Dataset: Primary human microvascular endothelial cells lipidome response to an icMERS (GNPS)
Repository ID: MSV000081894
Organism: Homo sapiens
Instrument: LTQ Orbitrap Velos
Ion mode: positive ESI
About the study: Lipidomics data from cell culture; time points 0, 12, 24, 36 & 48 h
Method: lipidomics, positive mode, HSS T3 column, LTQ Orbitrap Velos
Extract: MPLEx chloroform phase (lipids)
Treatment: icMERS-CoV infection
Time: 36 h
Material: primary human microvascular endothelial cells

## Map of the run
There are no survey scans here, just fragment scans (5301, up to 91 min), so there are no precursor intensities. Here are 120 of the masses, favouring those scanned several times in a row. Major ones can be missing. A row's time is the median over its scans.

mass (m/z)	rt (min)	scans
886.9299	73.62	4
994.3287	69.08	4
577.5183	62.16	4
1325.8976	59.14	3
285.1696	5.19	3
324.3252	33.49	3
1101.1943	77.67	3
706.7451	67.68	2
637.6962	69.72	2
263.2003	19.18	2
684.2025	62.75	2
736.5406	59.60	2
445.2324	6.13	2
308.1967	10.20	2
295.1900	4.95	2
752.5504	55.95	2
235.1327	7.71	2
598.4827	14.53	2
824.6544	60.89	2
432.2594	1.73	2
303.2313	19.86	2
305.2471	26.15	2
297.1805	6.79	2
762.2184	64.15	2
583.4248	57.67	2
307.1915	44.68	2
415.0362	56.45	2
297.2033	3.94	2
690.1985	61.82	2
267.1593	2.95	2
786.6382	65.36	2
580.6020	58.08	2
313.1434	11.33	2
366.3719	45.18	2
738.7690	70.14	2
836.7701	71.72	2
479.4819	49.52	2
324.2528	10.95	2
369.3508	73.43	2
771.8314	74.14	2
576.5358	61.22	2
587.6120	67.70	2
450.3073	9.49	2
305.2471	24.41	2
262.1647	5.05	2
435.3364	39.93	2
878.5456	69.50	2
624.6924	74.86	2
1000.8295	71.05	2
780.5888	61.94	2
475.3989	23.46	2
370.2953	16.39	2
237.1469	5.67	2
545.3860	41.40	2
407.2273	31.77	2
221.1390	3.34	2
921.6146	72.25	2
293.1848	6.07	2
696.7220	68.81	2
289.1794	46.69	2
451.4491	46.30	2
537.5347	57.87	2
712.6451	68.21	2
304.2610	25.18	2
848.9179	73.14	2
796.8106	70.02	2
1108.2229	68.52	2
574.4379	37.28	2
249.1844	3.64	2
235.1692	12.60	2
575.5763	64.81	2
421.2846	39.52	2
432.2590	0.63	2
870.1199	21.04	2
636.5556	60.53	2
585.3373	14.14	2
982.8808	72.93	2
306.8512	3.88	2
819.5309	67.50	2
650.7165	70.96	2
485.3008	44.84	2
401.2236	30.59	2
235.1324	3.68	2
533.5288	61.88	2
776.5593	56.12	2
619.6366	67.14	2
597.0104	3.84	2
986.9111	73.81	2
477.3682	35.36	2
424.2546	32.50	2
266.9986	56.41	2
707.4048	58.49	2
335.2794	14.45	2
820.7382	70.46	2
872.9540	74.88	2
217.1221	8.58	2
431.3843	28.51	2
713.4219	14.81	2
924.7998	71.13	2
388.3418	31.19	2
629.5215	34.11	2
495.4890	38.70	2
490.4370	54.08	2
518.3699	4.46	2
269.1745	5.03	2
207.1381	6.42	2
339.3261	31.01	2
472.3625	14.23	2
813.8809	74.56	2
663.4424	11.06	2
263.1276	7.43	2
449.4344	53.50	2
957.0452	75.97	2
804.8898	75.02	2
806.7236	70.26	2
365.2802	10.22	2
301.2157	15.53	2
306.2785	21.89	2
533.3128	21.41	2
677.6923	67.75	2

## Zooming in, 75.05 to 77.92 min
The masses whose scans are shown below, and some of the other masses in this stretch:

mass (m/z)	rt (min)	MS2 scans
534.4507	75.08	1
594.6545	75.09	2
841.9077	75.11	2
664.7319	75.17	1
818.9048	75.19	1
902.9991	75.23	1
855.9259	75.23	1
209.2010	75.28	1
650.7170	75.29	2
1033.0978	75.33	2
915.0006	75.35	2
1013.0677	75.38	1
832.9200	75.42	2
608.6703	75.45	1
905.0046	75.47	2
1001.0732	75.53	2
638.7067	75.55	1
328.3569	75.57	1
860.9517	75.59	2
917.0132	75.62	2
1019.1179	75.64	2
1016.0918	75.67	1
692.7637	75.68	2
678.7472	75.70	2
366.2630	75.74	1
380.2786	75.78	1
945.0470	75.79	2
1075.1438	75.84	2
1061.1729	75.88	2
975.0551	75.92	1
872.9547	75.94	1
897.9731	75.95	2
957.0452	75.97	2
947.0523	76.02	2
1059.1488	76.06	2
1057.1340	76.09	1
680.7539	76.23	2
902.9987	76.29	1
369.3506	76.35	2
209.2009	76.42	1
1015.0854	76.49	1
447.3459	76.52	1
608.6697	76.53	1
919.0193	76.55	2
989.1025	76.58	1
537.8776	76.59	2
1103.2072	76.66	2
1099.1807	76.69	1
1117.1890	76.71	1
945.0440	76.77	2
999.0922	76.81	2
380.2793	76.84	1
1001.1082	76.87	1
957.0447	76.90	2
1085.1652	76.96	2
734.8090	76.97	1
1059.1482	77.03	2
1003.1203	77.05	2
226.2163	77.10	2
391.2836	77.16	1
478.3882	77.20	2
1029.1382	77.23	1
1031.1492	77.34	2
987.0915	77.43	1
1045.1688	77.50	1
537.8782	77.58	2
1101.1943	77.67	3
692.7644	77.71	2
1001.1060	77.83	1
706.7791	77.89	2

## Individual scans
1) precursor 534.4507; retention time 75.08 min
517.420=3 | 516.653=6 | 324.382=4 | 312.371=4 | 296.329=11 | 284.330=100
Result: Formula candidates: C33H60NO4+, score 0.80. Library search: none.

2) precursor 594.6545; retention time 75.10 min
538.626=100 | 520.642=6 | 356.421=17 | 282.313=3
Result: Best ion formula, uncertain: C40H84NO+.

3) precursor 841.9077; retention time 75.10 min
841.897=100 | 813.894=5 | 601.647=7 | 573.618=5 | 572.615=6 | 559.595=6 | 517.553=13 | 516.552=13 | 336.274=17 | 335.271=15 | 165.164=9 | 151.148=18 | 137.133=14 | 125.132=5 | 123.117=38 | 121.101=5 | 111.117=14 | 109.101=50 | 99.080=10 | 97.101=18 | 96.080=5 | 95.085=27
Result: By mass alone: 165.164 C12H21+, 151.148 C11H19+, 137.133 C10H17+, 125.132 C9H17+, 123.117 C9H15+, 121.101 C9H13+, 111.117 C8H15+, 109.101 C8H13+, 97.101 C7H13+, 96.080 C6H10N+, 95.085 C7H11+. No confident formula. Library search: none.

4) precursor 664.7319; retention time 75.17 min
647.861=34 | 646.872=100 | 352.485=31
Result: Reads as inorganic or metal-containing ion. A better scan would help confirm this.

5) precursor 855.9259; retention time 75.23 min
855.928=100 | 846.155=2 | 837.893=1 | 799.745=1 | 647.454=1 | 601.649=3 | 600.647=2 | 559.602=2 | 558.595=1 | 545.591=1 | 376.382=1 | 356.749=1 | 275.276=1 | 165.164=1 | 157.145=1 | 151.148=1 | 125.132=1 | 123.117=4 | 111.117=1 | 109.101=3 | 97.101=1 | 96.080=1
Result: By mass alone: 165.164 C12H21+, 151.148 C11H19+, 125.132 C9H17+, 123.117 C9H15+, 111.117 C8H15+, 109.101 C8H13+, 97.101 C7H13+, 96.080 C6H10N+. No confident formula. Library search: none.

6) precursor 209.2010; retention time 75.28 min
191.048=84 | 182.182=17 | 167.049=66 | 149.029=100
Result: Ion formula C13H25N2+; adduct and structure open. A better scan would help confirm this. Some main peaks are unassigned, so the spectrum may be mixed.

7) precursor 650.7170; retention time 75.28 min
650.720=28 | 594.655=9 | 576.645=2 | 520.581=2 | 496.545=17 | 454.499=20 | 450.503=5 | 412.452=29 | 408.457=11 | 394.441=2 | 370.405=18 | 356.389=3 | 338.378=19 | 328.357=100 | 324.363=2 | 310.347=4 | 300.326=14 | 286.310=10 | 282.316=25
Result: Best ion formula, uncertain: C44H92NO+.
Annotated peaks: 282.316: C19H40N+; 286.310: C18H40NO+; 300.326: C19H42NO+; 310.347: C21H44N+; 328.357: C21H46NO+; 338.378: C23H48N+; 370.405: C24H52NO+; 408.457: C28H58N+; 412.452: C27H58NO+; 450.503: C31H64N+; 454.499: C30H64NO+; 496.545: C33H70NO+; 594.655: C40H84NO+; 650.720: C44H92NO+ (precursor)

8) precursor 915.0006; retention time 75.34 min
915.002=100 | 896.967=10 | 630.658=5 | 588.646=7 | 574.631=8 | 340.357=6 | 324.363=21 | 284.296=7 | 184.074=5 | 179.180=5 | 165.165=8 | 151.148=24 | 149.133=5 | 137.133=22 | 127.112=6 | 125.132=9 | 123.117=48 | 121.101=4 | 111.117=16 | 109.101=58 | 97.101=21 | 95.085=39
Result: By mass alone: 165.165 C12H21+, 151.148 C11H19+, 149.133 C11H17+, 137.133 C10H17+, 127.112 C8H15O+, 125.132 C9H17+, 123.117 C9H15+, 121.101 C9H13+, 111.117 C8H15+, 109.101 C8H13+, 97.101 C7H13+, 95.085 C7H11+. No confident formula. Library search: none.

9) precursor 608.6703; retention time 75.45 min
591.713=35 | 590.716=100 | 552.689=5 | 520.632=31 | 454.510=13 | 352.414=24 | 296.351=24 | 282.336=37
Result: Ion formula C41H86NO+; adduct and structure open. A better scan would help confirm this.

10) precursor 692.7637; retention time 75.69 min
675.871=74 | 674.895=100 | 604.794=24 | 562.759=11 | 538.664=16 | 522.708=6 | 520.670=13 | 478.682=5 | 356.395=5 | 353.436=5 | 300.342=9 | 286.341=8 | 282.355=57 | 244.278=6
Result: Reads as inorganic or metal-containing ion.

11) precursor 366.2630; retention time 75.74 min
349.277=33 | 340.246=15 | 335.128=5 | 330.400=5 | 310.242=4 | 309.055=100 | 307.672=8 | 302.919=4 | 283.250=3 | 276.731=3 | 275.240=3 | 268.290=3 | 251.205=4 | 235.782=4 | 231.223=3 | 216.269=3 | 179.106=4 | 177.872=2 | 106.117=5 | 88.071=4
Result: Best ion formula, uncertain: C21H36NO4+. Some main peaks are unassigned, so the spectrum may be mixed.

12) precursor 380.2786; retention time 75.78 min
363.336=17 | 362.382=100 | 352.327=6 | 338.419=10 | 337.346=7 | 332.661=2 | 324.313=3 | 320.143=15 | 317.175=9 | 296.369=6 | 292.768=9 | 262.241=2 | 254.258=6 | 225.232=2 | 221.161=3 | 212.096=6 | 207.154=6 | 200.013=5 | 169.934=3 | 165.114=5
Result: Best ion formula, uncertain: C22H38NO4+. A better scan would help confirm this. Some main peaks are unassigned, so the spectrum may be mixed.

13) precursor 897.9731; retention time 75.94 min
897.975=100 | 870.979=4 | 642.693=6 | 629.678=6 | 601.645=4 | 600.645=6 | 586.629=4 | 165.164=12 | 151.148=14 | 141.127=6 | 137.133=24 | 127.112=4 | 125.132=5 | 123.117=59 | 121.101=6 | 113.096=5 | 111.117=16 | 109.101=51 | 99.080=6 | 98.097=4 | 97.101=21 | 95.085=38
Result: By mass alone: 165.164 C12H21+, 151.148 C11H19+, 141.127 C9H17O+, 137.133 C10H17+, 127.112 C8H15O+, 125.132 C9H17+, 123.117 C9H15+, 121.101 C9H13+, 113.096 C7H13O+, 111.117 C8H15+, 109.101 C8H13+, 98.097 C6H12N+, 97.101 C7H13+, 95.085 C7H11+. No confident formula. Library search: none.

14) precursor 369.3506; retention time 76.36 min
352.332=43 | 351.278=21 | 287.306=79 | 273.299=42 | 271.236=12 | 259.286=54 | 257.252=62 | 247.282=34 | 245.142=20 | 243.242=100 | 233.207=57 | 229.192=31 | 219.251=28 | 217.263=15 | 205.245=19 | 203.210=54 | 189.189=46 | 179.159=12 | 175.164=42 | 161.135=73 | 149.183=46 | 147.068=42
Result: Ion formula C27H45+; adduct and structure open. A better scan would help confirm this. Some main peaks are unassigned, so the spectrum may be mixed.

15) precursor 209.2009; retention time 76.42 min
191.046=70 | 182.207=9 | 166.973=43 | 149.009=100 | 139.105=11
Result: Ion formula C13H25N2+; adduct and structure open. A better scan would help confirm this. Some main peaks are unassigned, so the spectrum may be mixed.

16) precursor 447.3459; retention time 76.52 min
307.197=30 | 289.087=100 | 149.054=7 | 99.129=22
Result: Best ion formula, uncertain: C28H47O4+. Some main peaks are unassigned, so the spectrum may be mixed.

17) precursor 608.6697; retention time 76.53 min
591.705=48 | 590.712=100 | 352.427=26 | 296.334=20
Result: Best ion formula, uncertain: C41H86NO+.

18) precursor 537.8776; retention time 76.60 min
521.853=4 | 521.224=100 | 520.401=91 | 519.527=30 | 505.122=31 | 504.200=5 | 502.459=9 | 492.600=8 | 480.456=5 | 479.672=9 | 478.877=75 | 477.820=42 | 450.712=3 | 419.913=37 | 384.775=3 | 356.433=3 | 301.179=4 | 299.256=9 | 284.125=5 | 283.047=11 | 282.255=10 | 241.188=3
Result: Reads as inorganic or metal-containing ion. A better scan would help confirm this.

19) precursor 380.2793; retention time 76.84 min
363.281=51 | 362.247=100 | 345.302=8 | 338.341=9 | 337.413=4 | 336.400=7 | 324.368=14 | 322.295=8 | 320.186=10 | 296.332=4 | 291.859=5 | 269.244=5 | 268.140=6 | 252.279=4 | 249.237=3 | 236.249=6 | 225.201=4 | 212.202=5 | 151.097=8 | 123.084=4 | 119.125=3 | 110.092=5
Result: Best ion formula, uncertain: C22H38NO4+.
Annotated peaks: 151.097: C6H15O4+; 212.202: C13H26NO+; 362.247: C22H34O4+•

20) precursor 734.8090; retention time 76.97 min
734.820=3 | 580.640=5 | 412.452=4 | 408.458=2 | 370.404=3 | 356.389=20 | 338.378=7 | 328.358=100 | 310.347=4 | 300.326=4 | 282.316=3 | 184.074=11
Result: Formula candidates: C50H104NO+, score 0.50. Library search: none.

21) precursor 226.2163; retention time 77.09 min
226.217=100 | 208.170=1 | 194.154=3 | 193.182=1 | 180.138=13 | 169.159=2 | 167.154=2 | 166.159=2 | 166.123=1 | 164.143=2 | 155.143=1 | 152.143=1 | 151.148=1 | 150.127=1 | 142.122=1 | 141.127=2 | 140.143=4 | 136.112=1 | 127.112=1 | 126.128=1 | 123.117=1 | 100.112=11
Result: Best ion formula, uncertain: C14H28NO+.
Annotated peaks: 100.112: C6H14N+; 123.117: C9H15+; 126.128: C8H16N+; 140.143: C9H18N+; 141.127: C9H17O+; 142.122: C8H16NO+; 151.148: C11H19+; 152.143: C10H18N+; 155.143: C10H19O+; 164.143: C11H18N+; 166.159: C11H20N+; 169.159: C11H21O+; 226.217: C14H28NO+ (precursor)

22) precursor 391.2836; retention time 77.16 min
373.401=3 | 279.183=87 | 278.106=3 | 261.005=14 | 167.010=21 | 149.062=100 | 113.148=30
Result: Best ion formula, uncertain: C24H39O4+. Some main peaks are unassigned, so the spectrum may be mixed.

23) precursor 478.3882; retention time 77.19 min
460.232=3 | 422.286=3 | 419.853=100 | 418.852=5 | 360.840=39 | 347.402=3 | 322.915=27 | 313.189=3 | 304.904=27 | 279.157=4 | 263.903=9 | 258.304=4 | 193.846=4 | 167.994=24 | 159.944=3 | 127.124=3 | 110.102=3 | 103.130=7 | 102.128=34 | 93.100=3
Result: Best ion formula, uncertain: C29H52NO4+. A better scan would help confirm this. Some main peaks are unassigned, so the spectrum may be mixed.

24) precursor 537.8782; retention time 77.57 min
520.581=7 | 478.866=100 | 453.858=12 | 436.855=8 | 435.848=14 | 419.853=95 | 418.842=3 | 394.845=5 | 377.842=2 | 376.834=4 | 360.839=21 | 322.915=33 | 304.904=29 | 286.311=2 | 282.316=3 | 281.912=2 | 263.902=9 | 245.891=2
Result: Reads as inorganic or metal-containing ion.

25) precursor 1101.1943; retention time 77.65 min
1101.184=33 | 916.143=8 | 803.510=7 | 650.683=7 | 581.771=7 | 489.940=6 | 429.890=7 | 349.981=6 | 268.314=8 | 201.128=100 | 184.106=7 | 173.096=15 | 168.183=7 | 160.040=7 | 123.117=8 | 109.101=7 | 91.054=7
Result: By mass alone: 123.117 C9H15+, 109.101 C8H13+, 91.054 C7H7+. No confident formula. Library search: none.

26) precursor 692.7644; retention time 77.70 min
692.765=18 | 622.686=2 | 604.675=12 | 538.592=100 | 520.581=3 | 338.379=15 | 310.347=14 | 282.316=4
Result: Reads as inorganic or metal-containing ion. A better scan would help confirm this.

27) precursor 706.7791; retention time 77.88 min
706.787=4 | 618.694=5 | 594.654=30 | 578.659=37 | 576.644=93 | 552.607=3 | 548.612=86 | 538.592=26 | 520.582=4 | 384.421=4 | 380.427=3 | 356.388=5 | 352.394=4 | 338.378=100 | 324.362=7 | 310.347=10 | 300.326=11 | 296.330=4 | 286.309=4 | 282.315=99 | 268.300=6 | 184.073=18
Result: Best ion formula, uncertain: C48H100NO+.
Annotated peaks: 268.300: C18H38N+; 282.315: C19H40N+; 286.309: C18H40NO+; 300.326: C19H42NO+; 310.347: C21H44N+; 324.362: C22H46N+; 338.378: C23H48N+; 352.394: C24H50N+; 356.388: C23H50NO+; 520.582: C36H74N+; 538.592: C36H76NO+; 548.612: C38H78N+; 576.644: C40H82N+; 578.659: C40H84N+; 594.654: C40H84NO+; 706.787: C48H100NO+ (precursor)

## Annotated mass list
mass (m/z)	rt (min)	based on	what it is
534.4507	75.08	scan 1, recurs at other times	unlabelled (perhaps background, or a peak's tail)
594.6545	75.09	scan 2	tentatively C40H84NO+
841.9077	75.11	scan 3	unlabelled
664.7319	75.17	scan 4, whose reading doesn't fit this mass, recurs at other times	unlabelled (perhaps background, or a peak's tail)
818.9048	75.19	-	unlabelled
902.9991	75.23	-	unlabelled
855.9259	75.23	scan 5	unlabelled
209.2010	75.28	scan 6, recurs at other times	probably C13H25N2+ (the spectrum may be mixed) (perhaps background, or a peak's tail)
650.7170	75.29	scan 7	tentatively C44H92NO+
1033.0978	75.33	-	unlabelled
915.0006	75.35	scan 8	unlabelled
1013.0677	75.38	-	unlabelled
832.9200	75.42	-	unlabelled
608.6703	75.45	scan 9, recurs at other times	probably C41H86NO+ (perhaps background, or a peak's tail)
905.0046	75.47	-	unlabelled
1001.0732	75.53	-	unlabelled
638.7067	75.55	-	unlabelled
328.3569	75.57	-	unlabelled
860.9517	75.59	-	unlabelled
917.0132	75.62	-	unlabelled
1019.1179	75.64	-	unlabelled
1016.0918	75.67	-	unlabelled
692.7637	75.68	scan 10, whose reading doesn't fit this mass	unlabelled
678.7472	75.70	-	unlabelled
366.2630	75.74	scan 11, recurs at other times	tentatively C21H36NO4+ (the spectrum may be mixed) (perhaps background, or a peak's tail)
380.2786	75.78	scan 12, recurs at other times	tentatively C22H38NO4+ (the spectrum may be mixed) (perhaps background, or a peak's tail)
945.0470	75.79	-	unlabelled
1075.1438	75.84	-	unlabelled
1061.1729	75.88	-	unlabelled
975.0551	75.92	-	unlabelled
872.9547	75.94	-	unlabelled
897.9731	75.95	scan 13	unlabelled
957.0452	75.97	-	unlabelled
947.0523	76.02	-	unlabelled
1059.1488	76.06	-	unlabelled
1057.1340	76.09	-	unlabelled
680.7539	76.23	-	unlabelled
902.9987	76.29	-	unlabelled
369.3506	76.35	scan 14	probably C27H45+ (the spectrum may be mixed)
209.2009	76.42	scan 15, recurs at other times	probably C13H25N2+ (the spectrum may be mixed) (perhaps background, or a peak's tail)
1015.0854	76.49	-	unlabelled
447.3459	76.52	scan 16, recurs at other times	tentatively C28H47O4+ (the spectrum may be mixed) (perhaps background, or a peak's tail)
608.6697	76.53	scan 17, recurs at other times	tentatively C41H86NO+ (perhaps background, or a peak's tail)
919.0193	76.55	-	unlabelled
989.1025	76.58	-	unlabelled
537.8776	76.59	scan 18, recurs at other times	probably an inorganic or metal-containing ion (perhaps background, or a peak's tail)
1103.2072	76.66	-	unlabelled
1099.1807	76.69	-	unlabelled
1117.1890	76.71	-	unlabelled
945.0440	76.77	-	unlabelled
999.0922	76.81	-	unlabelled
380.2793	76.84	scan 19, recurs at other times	tentatively C22H38NO4+ (perhaps background, or a peak's tail)
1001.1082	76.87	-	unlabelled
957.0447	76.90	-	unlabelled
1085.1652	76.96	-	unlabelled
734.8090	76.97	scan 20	unlabelled
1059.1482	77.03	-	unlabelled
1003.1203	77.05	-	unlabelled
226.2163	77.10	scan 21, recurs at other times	tentatively C14H28NO+ (perhaps background, or a peak's tail)
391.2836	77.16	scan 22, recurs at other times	tentatively C24H39O4+ (the spectrum may be mixed) (perhaps background, or a peak's tail)
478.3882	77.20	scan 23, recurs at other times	tentatively C29H52NO4+ (the spectrum may be mixed) (perhaps background, or a peak's tail)
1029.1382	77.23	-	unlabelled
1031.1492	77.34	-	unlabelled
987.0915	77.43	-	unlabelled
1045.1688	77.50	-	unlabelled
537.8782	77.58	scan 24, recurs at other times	probably an inorganic or metal-containing ion (perhaps background, or a peak's tail)
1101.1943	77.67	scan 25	unlabelled
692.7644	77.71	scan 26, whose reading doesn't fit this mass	unlabelled
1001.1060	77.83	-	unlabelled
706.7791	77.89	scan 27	tentatively C48H100NO+